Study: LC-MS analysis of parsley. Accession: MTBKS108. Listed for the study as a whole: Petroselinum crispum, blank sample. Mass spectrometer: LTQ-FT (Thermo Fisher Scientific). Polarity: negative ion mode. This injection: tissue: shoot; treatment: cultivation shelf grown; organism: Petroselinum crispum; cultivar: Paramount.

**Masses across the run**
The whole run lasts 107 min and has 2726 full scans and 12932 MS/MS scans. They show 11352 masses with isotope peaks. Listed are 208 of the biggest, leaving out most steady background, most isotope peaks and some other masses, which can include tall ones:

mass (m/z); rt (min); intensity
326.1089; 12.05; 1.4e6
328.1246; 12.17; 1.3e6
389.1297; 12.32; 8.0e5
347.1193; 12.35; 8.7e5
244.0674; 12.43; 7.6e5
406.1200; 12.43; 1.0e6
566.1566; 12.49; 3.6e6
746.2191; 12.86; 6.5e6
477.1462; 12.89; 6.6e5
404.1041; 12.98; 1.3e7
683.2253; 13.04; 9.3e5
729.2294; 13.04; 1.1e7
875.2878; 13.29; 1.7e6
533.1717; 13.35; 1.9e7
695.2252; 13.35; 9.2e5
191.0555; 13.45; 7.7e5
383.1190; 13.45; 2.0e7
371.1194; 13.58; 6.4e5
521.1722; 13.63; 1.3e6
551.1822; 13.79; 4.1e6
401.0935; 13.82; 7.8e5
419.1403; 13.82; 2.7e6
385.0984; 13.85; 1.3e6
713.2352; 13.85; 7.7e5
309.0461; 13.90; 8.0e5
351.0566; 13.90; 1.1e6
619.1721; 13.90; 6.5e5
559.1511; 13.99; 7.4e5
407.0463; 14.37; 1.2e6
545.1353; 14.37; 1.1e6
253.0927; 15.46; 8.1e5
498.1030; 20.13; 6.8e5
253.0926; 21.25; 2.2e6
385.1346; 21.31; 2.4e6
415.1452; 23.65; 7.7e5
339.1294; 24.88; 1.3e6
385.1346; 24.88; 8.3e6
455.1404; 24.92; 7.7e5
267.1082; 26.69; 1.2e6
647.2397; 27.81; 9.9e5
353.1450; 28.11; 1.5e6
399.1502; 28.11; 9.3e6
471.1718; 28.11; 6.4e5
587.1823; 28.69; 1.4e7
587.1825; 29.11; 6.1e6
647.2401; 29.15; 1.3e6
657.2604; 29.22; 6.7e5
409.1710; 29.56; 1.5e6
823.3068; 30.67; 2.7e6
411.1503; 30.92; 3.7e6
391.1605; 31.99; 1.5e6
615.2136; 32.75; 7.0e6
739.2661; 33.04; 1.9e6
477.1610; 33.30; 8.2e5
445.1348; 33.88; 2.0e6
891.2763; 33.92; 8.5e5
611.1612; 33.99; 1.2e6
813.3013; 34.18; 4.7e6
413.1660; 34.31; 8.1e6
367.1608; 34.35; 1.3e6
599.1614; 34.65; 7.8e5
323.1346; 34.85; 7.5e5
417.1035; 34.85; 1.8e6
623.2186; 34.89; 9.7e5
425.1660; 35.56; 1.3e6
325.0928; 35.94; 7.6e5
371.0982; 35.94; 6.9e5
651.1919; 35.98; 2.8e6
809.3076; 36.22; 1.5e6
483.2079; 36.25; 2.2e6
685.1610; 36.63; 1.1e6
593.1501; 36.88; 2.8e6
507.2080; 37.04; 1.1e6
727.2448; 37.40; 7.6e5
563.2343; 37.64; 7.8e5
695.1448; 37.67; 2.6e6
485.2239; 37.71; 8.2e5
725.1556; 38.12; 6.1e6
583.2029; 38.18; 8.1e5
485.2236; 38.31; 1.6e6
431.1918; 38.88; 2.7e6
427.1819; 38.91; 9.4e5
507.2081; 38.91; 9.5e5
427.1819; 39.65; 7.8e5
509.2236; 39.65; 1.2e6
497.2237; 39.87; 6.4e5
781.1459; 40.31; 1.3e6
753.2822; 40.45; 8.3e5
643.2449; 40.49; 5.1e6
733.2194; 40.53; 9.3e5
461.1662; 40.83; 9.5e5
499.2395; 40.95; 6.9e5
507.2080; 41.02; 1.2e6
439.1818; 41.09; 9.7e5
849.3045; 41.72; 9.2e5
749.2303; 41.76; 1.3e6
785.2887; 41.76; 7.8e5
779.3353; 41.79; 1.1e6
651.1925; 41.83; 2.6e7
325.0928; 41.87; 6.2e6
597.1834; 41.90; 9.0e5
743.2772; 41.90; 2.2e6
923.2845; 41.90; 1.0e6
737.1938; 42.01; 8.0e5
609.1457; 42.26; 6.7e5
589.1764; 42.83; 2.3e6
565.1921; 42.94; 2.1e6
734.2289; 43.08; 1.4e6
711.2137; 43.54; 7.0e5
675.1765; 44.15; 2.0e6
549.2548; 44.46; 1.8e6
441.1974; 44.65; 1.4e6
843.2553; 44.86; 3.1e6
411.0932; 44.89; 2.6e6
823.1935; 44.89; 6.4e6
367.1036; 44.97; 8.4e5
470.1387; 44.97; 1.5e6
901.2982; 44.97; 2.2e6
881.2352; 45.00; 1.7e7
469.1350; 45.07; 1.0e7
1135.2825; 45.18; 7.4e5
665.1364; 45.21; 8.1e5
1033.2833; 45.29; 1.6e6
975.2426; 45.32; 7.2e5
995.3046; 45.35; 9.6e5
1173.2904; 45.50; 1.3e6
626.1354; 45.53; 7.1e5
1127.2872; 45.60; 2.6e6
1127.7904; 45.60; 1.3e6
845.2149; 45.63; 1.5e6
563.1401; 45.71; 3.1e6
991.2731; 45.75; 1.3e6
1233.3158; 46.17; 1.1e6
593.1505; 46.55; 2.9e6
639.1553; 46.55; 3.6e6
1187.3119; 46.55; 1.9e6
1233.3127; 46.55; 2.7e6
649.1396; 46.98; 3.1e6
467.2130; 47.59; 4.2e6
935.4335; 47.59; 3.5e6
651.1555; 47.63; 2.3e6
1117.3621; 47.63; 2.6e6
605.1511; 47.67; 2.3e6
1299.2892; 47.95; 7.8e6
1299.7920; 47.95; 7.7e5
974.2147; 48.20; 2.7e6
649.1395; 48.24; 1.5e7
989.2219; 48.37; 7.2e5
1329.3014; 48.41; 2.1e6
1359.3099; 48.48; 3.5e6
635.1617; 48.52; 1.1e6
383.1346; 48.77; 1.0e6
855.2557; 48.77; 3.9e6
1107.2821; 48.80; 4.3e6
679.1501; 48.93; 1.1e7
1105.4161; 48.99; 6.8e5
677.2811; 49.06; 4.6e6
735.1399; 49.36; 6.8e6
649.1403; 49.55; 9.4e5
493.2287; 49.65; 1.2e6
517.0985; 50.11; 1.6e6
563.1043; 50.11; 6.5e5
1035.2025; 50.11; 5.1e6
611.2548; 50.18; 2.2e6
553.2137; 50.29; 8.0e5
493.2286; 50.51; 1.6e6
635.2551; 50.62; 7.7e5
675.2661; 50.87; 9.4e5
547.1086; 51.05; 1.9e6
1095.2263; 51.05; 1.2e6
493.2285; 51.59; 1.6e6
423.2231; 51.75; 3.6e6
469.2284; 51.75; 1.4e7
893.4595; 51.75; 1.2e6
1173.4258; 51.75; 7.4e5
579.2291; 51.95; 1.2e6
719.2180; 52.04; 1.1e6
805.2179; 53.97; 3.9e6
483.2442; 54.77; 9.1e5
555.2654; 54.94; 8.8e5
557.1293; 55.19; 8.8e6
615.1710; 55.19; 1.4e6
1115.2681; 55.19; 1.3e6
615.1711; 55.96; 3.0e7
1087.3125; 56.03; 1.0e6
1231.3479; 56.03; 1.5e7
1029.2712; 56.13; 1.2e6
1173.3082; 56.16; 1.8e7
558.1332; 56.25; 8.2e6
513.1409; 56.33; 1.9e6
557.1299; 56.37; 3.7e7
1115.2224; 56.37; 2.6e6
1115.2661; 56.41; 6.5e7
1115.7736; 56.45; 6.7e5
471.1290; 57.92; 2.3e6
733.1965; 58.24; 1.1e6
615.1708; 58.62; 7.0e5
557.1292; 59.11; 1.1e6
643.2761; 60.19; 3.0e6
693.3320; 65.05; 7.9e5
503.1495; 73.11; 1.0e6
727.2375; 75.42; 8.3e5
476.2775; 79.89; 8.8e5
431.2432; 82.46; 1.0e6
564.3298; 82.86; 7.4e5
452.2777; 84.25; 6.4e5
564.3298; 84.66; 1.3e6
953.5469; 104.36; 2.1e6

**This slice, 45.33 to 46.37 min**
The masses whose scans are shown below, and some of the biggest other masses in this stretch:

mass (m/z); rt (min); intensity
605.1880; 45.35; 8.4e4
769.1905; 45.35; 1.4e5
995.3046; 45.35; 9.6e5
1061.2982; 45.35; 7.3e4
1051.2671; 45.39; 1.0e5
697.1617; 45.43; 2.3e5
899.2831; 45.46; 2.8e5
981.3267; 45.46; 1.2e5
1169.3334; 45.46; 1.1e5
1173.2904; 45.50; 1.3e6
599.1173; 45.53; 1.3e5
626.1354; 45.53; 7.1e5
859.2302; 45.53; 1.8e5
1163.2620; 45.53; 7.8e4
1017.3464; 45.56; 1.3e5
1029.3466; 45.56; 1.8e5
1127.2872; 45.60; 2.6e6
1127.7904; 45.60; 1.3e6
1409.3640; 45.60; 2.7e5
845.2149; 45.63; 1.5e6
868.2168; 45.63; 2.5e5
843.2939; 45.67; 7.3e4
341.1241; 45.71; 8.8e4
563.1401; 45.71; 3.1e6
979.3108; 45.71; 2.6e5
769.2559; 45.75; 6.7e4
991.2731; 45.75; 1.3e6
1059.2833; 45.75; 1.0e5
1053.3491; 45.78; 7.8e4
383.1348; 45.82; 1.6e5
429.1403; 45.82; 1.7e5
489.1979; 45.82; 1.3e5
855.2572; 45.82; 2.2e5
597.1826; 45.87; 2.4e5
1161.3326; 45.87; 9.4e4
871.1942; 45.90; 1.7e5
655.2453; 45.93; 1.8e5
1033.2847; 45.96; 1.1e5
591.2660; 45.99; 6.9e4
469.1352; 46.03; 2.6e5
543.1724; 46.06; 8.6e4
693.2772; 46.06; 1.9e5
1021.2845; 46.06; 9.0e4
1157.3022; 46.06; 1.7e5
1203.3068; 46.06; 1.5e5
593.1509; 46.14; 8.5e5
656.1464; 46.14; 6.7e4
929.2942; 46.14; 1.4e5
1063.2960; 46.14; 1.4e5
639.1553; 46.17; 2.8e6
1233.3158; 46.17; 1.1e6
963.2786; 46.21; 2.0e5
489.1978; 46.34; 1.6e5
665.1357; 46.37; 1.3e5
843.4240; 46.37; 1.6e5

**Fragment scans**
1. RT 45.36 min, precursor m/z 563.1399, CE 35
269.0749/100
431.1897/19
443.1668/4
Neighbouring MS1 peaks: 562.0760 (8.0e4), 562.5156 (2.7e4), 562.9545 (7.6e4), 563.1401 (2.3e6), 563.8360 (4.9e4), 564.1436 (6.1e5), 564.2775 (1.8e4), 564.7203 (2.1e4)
Composition C26H27O14-; not identified further. This scan alone may not settle the call. Some main peaks are unassigned, so the spectrum may be mixed.

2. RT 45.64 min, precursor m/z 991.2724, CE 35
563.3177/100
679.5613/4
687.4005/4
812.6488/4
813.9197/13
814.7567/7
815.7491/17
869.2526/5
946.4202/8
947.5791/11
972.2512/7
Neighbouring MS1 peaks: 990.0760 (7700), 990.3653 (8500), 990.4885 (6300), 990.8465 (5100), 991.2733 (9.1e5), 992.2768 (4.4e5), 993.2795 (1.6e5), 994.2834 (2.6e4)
Ion C45H51O25-, likely [M+CH3COO]- of C43H48O23; structure open.
Possible structures (probability): 5% COc1cc(C=CC(=O)OCC2OC(OC3C(Oc4c(-c5ccc(O)cc5)oc5cc(OC6OC(C)C(O)C(O)C6O)cc(O)c5c4=O)OC(CO)C(O)C3O)C(O)C(O)C2O)ccc1O as [M+CH3COO]- (in silico); 4% COc1cc(C=CC(=O)OCC2OC(OC3C(Oc4c(-c5ccc(O)cc5)oc5cc(O)cc(O)c5c4=O)OC(COC4OC(C)C(O)C(O)C4O)C(O)C3O)C(O)C(O)C2O)ccc1O as [M+CH3COO]-; 4% COc1cc(C=CC(=O)OC2C(C)OC(OC3C(Oc4c(-c5ccc(O)c(O)c5)oc5cc(O)cc(O)c5c4=O)OC(COC4OC(C)C(O)C(O)C4O)C(O)C3O)C(O)C2O)ccc1O as [M+CH3COO]-; 4% COc1cc(-c2oc3cc(OC4OC(C)C(O)C(O)C4O)cc(O)c3c(=O)c2OC2OC(CO)C(O)C(O)C2OC2OC(COC(=O)C=Cc3cc(OC)c(O)c(OC)c3)C(O)C(O)C2O)ccc1O as [M-H]-; 3% COc1cc(C=CC(=O)OCC2OC(OC3C(Oc4cc(O)c5c(=O)c(OC6OC(CO)C(O)C(O)C6O)c(-c6ccc(O)cc6)oc5c4)OC(C)C(O)C3O)C(O)C(O)C2O)ccc1O as [M+CH3COO]-; 80% none of these
Peak assignments: m/z 563.3177 C38H43O4-; m/z 869.2526 C42H45O20- loss of C3H6O5

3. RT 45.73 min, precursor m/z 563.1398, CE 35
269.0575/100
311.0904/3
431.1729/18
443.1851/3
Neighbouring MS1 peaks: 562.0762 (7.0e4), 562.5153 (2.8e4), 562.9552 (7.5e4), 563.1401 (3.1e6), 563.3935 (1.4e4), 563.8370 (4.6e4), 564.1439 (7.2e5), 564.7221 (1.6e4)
Composition C26H27O14-; not identified further. This scan alone may not settle the call. Some main peaks are unassigned, so the spectrum may be mixed.

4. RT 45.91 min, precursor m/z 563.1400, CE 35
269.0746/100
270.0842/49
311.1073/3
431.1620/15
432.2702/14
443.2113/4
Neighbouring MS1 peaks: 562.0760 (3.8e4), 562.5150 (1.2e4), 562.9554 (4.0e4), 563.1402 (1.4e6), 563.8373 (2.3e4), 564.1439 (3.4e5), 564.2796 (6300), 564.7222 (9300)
Best ion formula, uncertain: C26H27O14-. This scan alone may not settle the call. Some main peaks are unassigned, so the spectrum may be mixed.

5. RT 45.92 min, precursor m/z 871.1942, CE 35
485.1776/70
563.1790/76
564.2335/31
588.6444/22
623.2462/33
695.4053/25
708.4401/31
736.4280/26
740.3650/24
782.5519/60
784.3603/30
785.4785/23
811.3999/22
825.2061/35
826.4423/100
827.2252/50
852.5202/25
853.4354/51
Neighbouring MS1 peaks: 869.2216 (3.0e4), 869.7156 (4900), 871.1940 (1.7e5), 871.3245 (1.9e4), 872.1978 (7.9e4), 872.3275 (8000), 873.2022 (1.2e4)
Best ion formula, uncertain: C40H39O22-. Some main peaks are unassigned, so the spectrum may be mixed.

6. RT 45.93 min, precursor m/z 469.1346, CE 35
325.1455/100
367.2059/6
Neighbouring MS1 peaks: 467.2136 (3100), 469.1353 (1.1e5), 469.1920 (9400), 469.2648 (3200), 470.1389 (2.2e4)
Ion C21H25O12-, likely [M-H]- of C21H26O12; structure open. This scan alone may not settle the call.

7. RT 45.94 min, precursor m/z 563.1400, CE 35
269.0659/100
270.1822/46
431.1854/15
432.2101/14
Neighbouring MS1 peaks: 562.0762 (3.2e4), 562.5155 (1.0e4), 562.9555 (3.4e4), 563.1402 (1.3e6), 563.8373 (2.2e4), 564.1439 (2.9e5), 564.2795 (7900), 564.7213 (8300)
Best ion formula, uncertain: C26H27O14-. This scan alone may not settle the call.
Possible structures for C26H28O14 [M-H]- (probability): 21% Apiin, O=c1cc(-c2ccc(O)cc2)oc2cc(OC3OC(CO)C(O)C(O)C3OC3OCC(O)(CO)C3O)cc(O)c12; 5% O=c1cc(-c2ccc(O)cc2)oc2cc(OC3OC(CO)C(OC4OCC(O)(CO)C4O)C(O)C3O)cc(O)c12; 4% O=c1cc(-c2ccc(OC3OC(CO)C(OC4OC(CO)C(O)C4O)C(O)C3O)cc2)oc2cc(O)cc(O)c12; 3% O=c1cc(-c2ccc(O)cc2)oc2cc(OC3OC(CO)C(O)C(O)C3OC3OCC(O)C(O)C3O)cc(O)c12; 3% lucidin 3-O-beta-primveroside, O=C1c2ccccc2C(=O)c2c1cc(OC1OC(COC3OCC(O)C(O)C3O)C(O)C(O)C1O)c(CO)c2O; 64% none of these
Peak assignments: m/z 269.0659 C12H13O7-

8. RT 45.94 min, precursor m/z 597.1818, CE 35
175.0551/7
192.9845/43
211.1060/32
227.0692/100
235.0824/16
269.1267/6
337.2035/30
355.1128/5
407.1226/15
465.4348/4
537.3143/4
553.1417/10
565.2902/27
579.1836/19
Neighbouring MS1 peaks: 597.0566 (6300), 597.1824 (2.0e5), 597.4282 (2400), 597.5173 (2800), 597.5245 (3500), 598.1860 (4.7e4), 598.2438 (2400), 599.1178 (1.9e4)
Best ion formula, uncertain: C27H33O15-.

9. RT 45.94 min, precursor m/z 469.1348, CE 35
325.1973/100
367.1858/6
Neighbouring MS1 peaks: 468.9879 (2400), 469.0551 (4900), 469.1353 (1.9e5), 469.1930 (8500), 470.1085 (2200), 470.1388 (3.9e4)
Composition C21H25O12-; not identified further. This scan alone may not settle the call. Some main peaks are unassigned, so the spectrum may be mixed.

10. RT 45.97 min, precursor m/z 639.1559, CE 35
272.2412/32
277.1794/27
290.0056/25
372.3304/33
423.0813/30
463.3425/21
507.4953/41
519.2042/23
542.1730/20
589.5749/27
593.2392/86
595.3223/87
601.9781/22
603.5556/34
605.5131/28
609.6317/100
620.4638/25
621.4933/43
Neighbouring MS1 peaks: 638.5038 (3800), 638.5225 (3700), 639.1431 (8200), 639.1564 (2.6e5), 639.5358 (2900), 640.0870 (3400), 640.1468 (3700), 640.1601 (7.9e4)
Best ion formula, uncertain: C28H31O17-. Some main peaks are unassigned, so the spectrum may be mixed.

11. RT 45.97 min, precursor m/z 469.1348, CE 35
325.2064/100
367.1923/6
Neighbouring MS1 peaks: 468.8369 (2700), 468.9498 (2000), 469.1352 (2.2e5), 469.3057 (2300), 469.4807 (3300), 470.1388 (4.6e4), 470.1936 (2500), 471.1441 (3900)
Composition C21H25O12-; not identified further. This scan alone may not settle the call. Some main peaks are unassigned, so the spectrum may be mixed.

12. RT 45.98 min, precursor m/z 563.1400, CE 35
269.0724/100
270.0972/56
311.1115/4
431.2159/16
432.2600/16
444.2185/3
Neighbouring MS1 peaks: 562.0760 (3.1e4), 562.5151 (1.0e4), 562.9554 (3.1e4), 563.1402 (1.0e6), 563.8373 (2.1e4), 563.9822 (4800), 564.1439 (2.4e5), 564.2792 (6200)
Best ion formula, uncertain: C26H27O14-. This scan alone may not settle the call. Some main peaks are unassigned, so the spectrum may be mixed.

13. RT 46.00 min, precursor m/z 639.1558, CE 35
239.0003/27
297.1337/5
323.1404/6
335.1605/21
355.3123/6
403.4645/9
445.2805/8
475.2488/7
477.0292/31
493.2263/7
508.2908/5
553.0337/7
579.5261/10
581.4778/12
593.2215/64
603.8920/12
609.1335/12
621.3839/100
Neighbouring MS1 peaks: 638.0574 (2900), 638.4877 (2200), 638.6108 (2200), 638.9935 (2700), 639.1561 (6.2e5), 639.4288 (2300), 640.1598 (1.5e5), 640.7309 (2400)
Best ion formula, uncertain: C28H31O17-. This scan alone may not settle the call. Some main peaks are unassigned, so the spectrum may be mixed.

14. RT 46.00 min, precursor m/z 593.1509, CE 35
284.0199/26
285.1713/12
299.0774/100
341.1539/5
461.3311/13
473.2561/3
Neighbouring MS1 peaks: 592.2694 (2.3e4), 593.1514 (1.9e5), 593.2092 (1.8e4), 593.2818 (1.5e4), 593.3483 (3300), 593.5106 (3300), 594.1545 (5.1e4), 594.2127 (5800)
Comes out with scan 10, and the two masses fit one molecule, C27H30O15, as [M+HCOO]- there and [M-H]- here. The ion is then C27H29O15-.
Possible structures for C27H30O15 [M-H]- (probability): 13% kaempferol-3-O-rutinoside, CC1OC(OCC2OC(Oc3c(-c4ccc(O)cc4)oc4cc(O)cc(O)c4c3=O)C(O)C(O)C2O)C(O)C(O)C1O; 87% none of these
Peak assignments: m/z 299.0774 C13H15O8-; m/z 341.1539 C24H21O2-

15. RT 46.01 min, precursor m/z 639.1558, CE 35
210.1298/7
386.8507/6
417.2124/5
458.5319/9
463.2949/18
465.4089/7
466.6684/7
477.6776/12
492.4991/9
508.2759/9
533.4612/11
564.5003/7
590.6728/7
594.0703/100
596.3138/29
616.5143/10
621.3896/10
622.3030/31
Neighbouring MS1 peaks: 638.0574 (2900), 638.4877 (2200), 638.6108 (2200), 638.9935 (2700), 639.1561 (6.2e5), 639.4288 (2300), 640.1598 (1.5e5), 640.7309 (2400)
Best ion formula, uncertain: C28H31O17-. Some main peaks are unassigned, so the spectrum may be mixed.

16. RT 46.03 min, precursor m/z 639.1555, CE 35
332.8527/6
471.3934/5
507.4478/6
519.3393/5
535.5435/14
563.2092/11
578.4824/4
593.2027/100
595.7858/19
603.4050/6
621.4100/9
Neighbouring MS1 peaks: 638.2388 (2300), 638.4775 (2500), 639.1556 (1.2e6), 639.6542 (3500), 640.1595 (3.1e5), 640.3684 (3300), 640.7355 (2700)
Best ion formula, uncertain: C28H31O17-. This scan alone may not settle the call. Some main peaks are unassigned, so the spectrum may be mixed.

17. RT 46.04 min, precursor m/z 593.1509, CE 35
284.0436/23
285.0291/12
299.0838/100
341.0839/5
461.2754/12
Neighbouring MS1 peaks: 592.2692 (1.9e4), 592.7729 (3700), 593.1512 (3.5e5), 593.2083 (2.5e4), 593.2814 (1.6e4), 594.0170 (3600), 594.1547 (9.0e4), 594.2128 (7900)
Comes out with scan 10, and the two masses fit one molecule, C27H30O15, as [M+HCOO]- there and [M-H]- here. The ion is then C27H29O15-.

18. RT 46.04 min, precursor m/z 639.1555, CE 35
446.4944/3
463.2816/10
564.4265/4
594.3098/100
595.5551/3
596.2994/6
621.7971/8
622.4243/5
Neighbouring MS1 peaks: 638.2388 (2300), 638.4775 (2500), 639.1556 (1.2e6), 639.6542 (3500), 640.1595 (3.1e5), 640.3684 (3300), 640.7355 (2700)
Best ion formula, uncertain: C28H31O17-. Some main peaks are unassigned, so the spectrum may be mixed.

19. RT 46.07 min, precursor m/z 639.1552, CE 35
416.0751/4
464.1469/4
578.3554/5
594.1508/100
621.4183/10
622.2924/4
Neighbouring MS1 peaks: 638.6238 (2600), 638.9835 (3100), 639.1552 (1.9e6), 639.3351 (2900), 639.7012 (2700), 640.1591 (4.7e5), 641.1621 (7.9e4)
Best ion formula, uncertain: C28H31O17-. This scan alone may not settle the call. Some main peaks are unassigned, so the spectrum may be mixed.

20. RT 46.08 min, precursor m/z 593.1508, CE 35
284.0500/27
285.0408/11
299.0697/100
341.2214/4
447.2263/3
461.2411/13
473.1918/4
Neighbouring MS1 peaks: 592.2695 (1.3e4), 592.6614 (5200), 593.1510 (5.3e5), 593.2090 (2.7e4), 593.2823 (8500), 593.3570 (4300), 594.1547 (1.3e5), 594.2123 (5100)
Appears at about the same time as scan 10, and the two masses fit one molecule, C27H30O15, as [M+HCOO]- there and [M-H]- here. That would make the ion C27H29O15-.

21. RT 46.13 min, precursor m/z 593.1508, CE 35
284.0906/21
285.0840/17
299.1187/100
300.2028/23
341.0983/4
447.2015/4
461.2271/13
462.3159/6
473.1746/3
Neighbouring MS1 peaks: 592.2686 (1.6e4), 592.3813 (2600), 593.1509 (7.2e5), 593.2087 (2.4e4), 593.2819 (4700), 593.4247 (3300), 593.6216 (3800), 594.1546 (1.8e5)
Comes out with scan 10, and the two masses fit one molecule, C27H30O15, as [M+HCOO]- there and [M-H]- here. That would make the ion C27H29O15-.

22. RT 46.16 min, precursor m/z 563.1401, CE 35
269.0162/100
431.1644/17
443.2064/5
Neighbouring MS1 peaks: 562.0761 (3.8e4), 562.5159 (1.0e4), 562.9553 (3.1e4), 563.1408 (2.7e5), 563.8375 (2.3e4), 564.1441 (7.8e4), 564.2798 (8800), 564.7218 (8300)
Ion C26H27O14-, likely [M-H]- of C26H28O14; structure open. This scan alone may not settle the call.
Peak assignments: m/z 269.0162 C7H9O11-

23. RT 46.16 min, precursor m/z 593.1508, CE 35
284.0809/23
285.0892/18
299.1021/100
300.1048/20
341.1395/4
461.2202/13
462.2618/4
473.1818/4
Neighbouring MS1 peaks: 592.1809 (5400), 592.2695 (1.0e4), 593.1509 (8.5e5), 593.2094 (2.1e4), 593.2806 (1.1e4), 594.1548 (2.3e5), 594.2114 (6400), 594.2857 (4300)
Appears at about the same time as scan 10, and together they fit one molecule, C27H30O15, as [M+HCOO]- there and [M-H]- here. So this ion is probably C27H29O15-.

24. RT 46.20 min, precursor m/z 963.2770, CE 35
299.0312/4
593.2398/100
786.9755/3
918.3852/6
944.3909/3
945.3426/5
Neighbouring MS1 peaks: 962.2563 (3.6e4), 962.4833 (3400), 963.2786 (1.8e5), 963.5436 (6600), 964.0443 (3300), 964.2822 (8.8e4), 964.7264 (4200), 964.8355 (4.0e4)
Best ion formula, uncertain: C44H51O24-.
Peak assignments: m/z 593.2398 C33H37O10-

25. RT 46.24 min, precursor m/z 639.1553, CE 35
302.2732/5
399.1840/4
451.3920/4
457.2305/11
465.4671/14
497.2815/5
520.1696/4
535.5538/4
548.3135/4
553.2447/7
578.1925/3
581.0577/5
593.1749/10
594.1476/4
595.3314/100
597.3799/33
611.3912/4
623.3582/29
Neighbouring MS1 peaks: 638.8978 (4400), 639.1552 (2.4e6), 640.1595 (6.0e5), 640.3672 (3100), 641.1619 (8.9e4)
Best ion formula, uncertain: C28H31O17-. This scan alone may not settle the call. Some main peaks are unassigned, so the spectrum may be mixed.

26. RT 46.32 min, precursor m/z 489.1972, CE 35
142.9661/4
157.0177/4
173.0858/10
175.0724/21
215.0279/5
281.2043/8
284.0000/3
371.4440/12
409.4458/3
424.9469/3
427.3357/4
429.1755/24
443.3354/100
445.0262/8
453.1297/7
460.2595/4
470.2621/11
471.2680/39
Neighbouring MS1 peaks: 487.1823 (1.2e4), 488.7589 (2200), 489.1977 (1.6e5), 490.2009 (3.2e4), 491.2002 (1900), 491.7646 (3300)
Best ion formula, uncertain: C22H33O12-. Some main peaks are unassigned, so the spectrum may be mixed.

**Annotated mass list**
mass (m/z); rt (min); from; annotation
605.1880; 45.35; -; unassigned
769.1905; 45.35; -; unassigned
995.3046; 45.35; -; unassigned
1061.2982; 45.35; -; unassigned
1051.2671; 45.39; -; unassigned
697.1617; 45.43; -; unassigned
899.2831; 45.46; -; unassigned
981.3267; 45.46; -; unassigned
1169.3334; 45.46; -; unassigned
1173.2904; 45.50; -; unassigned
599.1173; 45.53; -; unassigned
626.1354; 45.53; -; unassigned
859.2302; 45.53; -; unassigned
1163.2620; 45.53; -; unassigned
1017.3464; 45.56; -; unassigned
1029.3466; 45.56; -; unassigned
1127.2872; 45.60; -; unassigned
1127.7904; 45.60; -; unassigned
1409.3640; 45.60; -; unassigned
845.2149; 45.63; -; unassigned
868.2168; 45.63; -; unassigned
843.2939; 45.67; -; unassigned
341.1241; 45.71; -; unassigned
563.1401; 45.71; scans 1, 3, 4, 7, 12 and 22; probably C26H28O14 [M-H]-
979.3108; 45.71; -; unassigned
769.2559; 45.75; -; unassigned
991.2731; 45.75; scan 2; probably C43H48O23 [M+CH3COO]-
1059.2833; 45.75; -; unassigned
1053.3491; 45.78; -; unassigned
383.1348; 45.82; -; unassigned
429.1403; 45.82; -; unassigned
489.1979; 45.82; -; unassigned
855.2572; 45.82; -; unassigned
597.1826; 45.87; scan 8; tentatively C27H33O15-
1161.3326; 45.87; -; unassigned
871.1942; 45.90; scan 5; tentatively C40H39O22- (the spectrum may be mixed)
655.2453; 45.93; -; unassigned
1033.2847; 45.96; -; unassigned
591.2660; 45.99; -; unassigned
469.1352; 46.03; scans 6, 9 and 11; probably C21H26O12 [M-H]-
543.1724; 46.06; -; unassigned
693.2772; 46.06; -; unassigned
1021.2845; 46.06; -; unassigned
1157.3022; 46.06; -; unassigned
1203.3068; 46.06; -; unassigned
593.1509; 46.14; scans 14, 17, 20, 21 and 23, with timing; probably [M-H]- of the molecule that gives 639.1553 (tentatively C27H30O15)
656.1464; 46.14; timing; probably [M+NO3]- of the molecule that gives 639.1553 (tentatively C27H30O15)
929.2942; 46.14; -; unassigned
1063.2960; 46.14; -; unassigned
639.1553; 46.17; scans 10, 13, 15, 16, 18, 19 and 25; tentatively C28H31O17- (the spectrum may be mixed), which with 593.1509 and 656.1464 fits [M+HCOO]- of C27H30O15
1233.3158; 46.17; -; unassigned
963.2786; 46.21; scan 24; tentatively C44H51O24-
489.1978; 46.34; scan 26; tentatively C22H33O12- (the spectrum may be mixed)
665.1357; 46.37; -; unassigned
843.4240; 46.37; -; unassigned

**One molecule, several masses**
- At 46.17 min, 3 masses probably come from one molecule, C27H30O15: 639.1553 [M+HCOO]-, 593.1509 [M-H]- and 656.1464 [M+NO3]-.